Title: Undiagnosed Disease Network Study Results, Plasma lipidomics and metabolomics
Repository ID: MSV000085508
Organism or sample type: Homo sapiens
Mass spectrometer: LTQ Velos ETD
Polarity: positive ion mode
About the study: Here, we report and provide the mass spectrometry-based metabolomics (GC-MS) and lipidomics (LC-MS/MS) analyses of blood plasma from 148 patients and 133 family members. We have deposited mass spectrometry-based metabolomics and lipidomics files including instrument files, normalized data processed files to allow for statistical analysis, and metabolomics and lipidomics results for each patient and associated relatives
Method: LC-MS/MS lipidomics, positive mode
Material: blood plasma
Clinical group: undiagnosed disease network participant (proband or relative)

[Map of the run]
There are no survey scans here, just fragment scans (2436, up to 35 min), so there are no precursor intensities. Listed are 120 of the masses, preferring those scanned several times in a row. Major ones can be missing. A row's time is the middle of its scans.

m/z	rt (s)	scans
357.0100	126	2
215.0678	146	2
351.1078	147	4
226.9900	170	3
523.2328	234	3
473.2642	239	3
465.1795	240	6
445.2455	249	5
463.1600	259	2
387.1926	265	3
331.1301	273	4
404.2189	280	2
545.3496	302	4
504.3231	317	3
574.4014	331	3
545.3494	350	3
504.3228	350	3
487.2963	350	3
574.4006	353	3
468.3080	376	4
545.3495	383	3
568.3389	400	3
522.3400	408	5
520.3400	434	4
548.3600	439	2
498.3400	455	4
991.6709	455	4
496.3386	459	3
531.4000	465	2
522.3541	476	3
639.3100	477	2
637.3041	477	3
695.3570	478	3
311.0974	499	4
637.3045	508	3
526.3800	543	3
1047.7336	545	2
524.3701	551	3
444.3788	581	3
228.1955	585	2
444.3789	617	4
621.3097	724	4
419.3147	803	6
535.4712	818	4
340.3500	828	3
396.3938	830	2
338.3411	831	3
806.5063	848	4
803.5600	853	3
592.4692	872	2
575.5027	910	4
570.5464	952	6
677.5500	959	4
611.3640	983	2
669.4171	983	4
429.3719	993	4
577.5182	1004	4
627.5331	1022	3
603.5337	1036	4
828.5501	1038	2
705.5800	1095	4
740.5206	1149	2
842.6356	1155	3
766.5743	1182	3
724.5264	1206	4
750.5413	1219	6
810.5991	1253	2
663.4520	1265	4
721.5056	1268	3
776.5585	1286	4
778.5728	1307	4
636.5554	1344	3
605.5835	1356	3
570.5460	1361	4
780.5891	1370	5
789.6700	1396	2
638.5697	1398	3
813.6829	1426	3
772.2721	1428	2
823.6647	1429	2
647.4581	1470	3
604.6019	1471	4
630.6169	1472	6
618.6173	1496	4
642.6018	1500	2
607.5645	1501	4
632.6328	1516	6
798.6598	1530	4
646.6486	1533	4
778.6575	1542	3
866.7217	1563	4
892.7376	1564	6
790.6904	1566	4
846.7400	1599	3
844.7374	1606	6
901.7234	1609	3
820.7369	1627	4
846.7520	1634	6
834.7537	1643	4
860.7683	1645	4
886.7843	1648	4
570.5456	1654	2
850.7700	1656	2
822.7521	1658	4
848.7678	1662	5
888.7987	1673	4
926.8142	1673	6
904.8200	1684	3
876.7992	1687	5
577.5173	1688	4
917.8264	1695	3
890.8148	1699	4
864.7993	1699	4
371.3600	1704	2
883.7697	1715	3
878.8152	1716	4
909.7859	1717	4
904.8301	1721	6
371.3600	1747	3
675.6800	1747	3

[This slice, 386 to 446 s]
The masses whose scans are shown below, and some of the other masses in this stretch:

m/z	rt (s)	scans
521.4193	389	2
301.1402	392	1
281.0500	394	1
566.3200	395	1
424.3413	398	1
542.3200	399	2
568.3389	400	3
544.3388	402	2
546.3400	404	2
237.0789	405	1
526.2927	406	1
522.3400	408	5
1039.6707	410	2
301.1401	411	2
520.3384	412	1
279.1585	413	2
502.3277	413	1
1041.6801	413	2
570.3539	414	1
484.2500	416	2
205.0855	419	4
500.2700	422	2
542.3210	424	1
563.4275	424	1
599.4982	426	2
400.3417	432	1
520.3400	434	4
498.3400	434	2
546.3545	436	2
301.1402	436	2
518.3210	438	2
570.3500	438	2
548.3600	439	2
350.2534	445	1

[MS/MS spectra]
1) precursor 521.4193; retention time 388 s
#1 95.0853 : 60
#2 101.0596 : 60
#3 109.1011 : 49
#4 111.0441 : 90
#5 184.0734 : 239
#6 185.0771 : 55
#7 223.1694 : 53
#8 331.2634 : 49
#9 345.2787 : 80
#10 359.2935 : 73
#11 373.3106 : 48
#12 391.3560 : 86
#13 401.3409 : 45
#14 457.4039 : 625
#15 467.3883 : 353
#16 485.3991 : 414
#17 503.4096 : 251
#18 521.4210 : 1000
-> The ion is best explained as C32H57O5+.
Annotated peaks:
95.0853 C7H11+
101.0596 C5H9O2+
109.1011 C8H13+
111.0441 C6H7O2+
223.1694 C14H23O2+
331.2634 C22H35O2+
345.2787 C23H37O2+
359.2935 C24H39O2+
373.3106 C25H41O2+
391.3560 C26H47O2+
401.3409 C27H45O2+
457.4039 C31H53O2+
467.3883 C32H51O2+
485.3991 C32H53O3+
503.4096 C32H55O4+
521.4210 precursor

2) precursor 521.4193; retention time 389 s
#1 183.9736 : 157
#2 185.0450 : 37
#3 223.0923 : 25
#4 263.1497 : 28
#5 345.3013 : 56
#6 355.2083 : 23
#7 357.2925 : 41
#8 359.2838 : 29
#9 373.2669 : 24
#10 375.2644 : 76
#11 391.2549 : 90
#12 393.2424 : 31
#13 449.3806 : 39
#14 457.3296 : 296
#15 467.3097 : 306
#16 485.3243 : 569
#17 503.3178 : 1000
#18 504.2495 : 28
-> Tentative composition C32H57O5+. A better scan would help confirm this. Some main peaks are unassigned, so the spectrum may be mixed.

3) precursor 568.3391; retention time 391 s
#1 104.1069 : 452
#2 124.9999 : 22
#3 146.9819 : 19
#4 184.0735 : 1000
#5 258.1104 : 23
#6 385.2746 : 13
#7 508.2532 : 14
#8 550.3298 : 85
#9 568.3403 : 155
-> [M+H]+ of LPC 22:6, C30H50NO7P (rule-based lipid annotation). Double-bond position and branching are not determined.
Annotated peaks:
104.1069 C5H14NO+
184.0735 C5H15NO4P+
550.3298 C30H49NO6P+
568.3403 precursor

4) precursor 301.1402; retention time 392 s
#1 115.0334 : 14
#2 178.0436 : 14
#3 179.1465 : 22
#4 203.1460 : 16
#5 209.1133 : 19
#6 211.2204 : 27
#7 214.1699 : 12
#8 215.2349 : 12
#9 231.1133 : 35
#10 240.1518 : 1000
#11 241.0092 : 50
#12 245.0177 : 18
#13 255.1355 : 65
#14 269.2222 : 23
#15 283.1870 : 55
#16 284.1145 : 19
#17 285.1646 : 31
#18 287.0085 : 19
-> Ion formula C16H22NaO4+; adduct and structure open. Another ion of the same compound would help confirm this. Some main peaks are unassigned, so the spectrum may be mixed.

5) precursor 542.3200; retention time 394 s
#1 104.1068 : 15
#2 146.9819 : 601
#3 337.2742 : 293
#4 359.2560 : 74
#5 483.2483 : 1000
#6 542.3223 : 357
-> C26H50NNaO7P+; most likely C26H50NO7P as [M+Na]+. No structure assigned. Estimated probability 0.96. Class: Glycerophospholipids.
Annotated peaks:
146.9819 C2H5NaO4P+
337.2742 C21H37O3+
359.2560 C21H36NaO3+
483.2483 C23H41NaO7P+
542.3223 precursor

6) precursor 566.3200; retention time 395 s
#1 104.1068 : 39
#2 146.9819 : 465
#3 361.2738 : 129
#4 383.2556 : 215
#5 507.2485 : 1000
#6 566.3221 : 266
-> Probably LPC 20:4, C28H50NO7P, as [M+Na]+. Estimated probability 0.82.
Annotated peaks:
146.9819 C2H5NaO4P+
361.2738 C23H37O3+
507.2485 C25H41NaO7P+
566.3221 precursor

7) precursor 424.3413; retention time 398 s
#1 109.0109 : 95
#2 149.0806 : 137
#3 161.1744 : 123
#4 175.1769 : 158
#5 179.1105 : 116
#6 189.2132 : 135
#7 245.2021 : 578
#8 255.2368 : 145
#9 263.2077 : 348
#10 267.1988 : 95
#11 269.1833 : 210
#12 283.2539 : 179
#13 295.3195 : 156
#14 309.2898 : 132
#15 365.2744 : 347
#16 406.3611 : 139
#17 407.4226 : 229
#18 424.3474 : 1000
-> No formula scored well. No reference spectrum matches.

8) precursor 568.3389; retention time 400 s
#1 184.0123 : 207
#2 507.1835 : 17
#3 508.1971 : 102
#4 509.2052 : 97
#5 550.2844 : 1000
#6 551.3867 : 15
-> Ion formula C30H51NO7P+; adduct and structure open. A better scan would help confirm this. Some main peaks are unassigned, so the spectrum may be mixed.

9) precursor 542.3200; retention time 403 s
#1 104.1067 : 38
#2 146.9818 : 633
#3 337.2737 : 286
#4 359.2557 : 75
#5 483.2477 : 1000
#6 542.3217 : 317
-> C26H50NNaO7P+; most likely C26H50NO7P as [M+Na]+. No structure assigned. Estimated probability 0.96. Class: Glycerophospholipids.
Annotated peaks:
146.9818 C2H5NaO4P+
337.2737 C21H37O3+
359.2557 C21H36NaO3+
483.2477 C23H41NaO7P+
542.3217 precursor

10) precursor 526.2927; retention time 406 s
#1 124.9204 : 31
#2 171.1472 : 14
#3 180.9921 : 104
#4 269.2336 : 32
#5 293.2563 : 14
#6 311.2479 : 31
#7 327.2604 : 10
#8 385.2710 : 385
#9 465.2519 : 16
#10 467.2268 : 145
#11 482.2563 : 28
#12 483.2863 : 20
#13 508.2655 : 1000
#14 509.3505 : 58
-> Level 3: LPE 22:6 | C27H44NO7P | [M+H]+.
Annotated peaks:
180.9921 C7H4NO3P+•

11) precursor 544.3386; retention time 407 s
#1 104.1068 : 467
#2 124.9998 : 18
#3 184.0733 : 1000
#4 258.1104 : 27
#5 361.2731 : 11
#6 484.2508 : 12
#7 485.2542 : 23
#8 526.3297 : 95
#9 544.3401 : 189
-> Fragments are those of a lysophosphatidylcholine. Mass fits LPC 20:4, C28H50NO7P, as [M+H]+. The chain is known only by its carbons and double bonds.
Annotated peaks:
104.1068 C5H14NO+
184.0733 C5H15NO4P+
526.3297 C28H49NO6P+
544.3401 precursor

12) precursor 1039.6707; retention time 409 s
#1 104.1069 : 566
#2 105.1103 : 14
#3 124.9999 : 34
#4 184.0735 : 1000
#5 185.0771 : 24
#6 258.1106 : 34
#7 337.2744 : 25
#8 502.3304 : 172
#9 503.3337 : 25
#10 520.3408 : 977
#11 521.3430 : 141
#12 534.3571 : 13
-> Tentative composition C52H101N2O14P2+. Estimated probability 0.84. Class: Glycerophospholipids.
Annotated peaks:
104.1069 C5H14NO+
184.0735 C5H15NO4P+

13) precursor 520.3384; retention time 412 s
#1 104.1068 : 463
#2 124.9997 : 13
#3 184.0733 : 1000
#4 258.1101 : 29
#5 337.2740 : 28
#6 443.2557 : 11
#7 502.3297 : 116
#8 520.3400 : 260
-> Fragments are those of a lysophosphatidylcholine. Mass fits LPC 18:2, C26H50NO7P, as [M+H]+. The chain is known only by its carbons and double bonds.
Annotated peaks:
104.1068 C5H14NO+
184.0733 C5H15NO4P+
502.3297 C26H49NO6P+
520.3400 precursor

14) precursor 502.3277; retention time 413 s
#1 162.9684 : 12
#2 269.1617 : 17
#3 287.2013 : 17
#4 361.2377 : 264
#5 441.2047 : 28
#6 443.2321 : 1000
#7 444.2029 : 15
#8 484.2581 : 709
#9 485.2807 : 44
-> Tentative composition C26H49NO6P+. A better scan would help confirm this.

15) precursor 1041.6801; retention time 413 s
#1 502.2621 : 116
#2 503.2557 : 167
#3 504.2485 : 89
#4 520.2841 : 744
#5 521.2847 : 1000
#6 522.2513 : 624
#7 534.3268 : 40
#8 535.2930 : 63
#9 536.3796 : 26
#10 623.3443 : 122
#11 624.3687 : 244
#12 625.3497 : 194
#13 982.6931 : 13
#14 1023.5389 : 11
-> Tentative composition C52H101N2O14P2+. What was isolated is the M+2 isotope of that ion.

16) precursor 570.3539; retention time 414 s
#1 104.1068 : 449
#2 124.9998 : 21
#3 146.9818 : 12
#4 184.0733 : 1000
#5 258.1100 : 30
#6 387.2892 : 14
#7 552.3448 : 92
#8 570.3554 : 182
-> lysophosphatidylcholine; LPC 22:5; C30H52NO7P; [M+H]+.
Annotated peaks:
104.1068 C5H14NO+
184.0733 C5H15NO4P+
552.3448 C30H51NO6P+
570.3554 precursor

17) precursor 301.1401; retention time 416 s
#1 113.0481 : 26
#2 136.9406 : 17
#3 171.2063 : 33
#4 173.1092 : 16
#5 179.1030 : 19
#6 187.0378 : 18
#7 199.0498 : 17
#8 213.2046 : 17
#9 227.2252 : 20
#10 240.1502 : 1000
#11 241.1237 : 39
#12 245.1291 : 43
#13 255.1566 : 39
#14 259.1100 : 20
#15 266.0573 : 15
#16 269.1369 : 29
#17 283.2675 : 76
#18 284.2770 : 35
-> Ion formula C16H22NaO4+; adduct and structure open. Another ion of the same compound would help confirm this.

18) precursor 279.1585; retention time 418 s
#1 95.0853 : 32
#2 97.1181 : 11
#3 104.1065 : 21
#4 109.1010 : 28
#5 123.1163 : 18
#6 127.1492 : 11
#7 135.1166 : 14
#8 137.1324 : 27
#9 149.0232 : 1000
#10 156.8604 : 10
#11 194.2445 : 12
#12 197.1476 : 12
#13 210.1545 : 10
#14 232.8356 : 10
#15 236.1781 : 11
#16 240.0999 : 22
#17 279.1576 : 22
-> Tentatively Dibutyl phthalate, CCCCOC(=O)c1ccccc1C(=O)OCCCC or a related isomer (C16H22O4, [M+H]+). Estimated probability 0.51. Class: Benzene and substituted derivatives.
Annotated peaks:
149.0232 C8H5O3+
279.1576 precursor

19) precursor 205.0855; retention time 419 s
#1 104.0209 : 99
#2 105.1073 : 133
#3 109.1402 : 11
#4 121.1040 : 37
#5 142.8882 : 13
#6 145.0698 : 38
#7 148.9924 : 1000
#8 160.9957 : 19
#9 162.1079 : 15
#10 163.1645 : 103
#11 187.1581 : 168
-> Tentative composition C12H13O3+. A better scan would help confirm this. Some main peaks are unassigned, so the spectrum may be mixed.

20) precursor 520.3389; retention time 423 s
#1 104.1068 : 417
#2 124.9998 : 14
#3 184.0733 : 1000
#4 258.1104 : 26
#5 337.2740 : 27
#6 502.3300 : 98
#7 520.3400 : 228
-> Level 3: LPC 18:2 | C26H50NO7P | [M+H]+.
Annotated peaks:
104.1068 C5H14NO+
184.0733 C5H15NO4P+
502.3300 C26H49NO6P+
520.3400 precursor

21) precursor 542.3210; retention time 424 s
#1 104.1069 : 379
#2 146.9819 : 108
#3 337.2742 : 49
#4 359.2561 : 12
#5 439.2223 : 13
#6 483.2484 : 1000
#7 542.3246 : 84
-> C26H50NNaO7P+; most likely C26H50NO7P as [M+Na]+. No structure assigned. Estimated probability 0.97. Class: Glycerophospholipids.
Annotated peaks:
104.1069 C5H14NO+
146.9819 C2H5NaO4P+
337.2742 C21H37O3+
483.2484 C23H41NaO7P+
542.3246 precursor

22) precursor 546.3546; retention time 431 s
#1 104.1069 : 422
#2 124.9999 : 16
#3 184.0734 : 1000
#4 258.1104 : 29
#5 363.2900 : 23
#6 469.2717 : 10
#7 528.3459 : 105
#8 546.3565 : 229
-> Fragments are those of a lysophosphatidylcholine. Mass fits LPC 20:3, C28H52NO7P, as [M+H]+.
Annotated peaks:
104.1069 C5H14NO+
184.0734 C5H15NO4P+
528.3459 C28H51NO6P+
546.3565 precursor

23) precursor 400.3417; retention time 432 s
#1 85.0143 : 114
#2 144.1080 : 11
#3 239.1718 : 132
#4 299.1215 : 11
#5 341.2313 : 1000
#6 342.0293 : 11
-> Ion formula C23H46NO4+; adduct and structure open. A better scan would help confirm this. Some main peaks are unassigned, so the spectrum may be mixed.

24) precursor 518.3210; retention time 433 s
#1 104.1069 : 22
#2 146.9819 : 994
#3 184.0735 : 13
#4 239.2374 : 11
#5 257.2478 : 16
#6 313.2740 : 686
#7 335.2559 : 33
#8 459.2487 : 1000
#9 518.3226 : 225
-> Tentatively the lipid LPC 16:0 (C24H50NO7P, [M+Na]+). Estimated probability 0.64.
Annotated peaks:
146.9819 C2H5NaO4P+
313.2740 C19H37O3+
459.2487 C21H41NaO7P+
518.3226 precursor

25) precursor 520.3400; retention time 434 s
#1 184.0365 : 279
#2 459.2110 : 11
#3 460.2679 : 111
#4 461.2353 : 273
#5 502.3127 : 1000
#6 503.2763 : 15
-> Ion formula C26H51NO7P+; adduct and structure open. A better scan would help confirm this. Some main peaks are unassigned, so the spectrum may be mixed.

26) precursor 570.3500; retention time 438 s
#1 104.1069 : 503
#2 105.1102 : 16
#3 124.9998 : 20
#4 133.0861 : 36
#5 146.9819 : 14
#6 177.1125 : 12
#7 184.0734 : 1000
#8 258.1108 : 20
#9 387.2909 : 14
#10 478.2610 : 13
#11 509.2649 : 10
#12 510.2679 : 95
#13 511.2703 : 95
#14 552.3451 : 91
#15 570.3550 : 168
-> Low-mass fragments fit 104.1069 C5H14NO+. Tentative formulas, best first: C30H49N3NaO6+ 0.19. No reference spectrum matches.

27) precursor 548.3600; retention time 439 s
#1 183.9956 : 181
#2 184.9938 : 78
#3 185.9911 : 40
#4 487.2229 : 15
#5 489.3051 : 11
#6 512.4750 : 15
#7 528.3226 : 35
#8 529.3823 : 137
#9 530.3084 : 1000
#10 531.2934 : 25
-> Tentative composition C28H53NO7P+. What was isolated is the M+2 isotope of that ion.

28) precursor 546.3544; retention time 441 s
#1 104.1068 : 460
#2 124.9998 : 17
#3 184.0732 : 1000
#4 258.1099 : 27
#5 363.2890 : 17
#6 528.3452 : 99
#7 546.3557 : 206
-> Lipid: LPC 20:3 (C28H52NO7P, [M+H]+). Double-bond position and branching are not determined.
Annotated peaks:
104.1068 C5H14NO+
184.0732 C5H15NO4P+
528.3452 C28H51NO6P+
546.3557 precursor

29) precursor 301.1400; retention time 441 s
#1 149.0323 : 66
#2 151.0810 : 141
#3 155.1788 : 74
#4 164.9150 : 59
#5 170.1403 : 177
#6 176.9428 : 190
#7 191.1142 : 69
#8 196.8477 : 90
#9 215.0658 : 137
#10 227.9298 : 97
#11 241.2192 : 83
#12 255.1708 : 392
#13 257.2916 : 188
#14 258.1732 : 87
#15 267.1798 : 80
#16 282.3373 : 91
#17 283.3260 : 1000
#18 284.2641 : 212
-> Ion formula C16H22NaO4+; adduct and structure open. Another ion of the same compound would help confirm this.

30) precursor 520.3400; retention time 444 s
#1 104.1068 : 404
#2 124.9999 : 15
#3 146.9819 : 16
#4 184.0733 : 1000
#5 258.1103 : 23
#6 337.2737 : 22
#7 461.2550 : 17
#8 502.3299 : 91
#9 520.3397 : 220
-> Level 3: LPC 18:2 | C26H50NO7P | [M+H]+. Double-bond position and branching are not determined.
Annotated peaks:
104.1068 C5H14NO+
184.0733 C5H15NO4P+
502.3299 C26H49NO6P+
520.3397 precursor

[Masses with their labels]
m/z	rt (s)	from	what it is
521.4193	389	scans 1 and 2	C32H57O5+
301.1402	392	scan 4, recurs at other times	probably C16H22NaO4+ (the spectrum may be mixed) (perhaps background, or a peak's tail)
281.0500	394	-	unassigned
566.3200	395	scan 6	likely LPC 20:4, C28H50NO7P [M+Na]+
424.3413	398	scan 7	unassigned
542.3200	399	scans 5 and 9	probably C26H50NO7P [M+Na]+
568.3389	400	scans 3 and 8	LPC 22:6, C30H50NO7P [M+H]+
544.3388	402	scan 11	LPC 20:4, C28H50NO7P [M+H]+
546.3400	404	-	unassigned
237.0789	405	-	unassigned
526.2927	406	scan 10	LPE 22:6, C27H44NO7P [M+H]+
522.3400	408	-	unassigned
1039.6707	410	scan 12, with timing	probably [2M+H]+ of the molecule that gives 520.3384 (LPC 18:2)
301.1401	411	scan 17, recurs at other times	probably C16H22NaO4+ (perhaps background, or a peak's tail)
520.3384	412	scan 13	LPC 18:2, C26H50NO7P [M+H]+
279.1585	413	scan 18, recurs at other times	tentatively Dibutyl phthalate or an isomer, C16H22O4 [M+H]+, usually a lab contaminant (perhaps background, or a peak's tail)
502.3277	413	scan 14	tentatively C26H49NO6P+
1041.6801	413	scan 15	perhaps an isotope peak of C52H101N2O14P2+
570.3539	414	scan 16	LPC 22:5, C30H52NO7P [M+H]+
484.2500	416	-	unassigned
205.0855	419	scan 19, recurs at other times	tentatively C12H13O3+ (the spectrum may be mixed) (perhaps background, or a peak's tail)
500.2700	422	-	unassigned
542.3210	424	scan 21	probably C26H50NO7P [M+Na]+
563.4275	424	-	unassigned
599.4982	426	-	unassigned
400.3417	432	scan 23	probably C23H46NO4+ (the spectrum may be mixed)
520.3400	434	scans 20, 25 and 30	LPC 18:2, C26H50NO7P [M+H]+
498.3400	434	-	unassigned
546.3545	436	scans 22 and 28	LPC 20:3, C28H52NO7P [M+H]+
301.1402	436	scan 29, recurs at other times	probably C16H22NaO4+ (perhaps background, or a peak's tail)
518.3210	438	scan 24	tentatively LPC 16:0, C24H50NO7P [M+Na]+
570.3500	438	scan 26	unassigned
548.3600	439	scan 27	perhaps an isotope peak of C28H53NO7P+
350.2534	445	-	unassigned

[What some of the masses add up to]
- At 412 s, 2 masses probably come from one molecule, LPC 18:2 (C26H50NO7P): 520.3384 [M+H]+ and 1039.6707 [2M+H]+.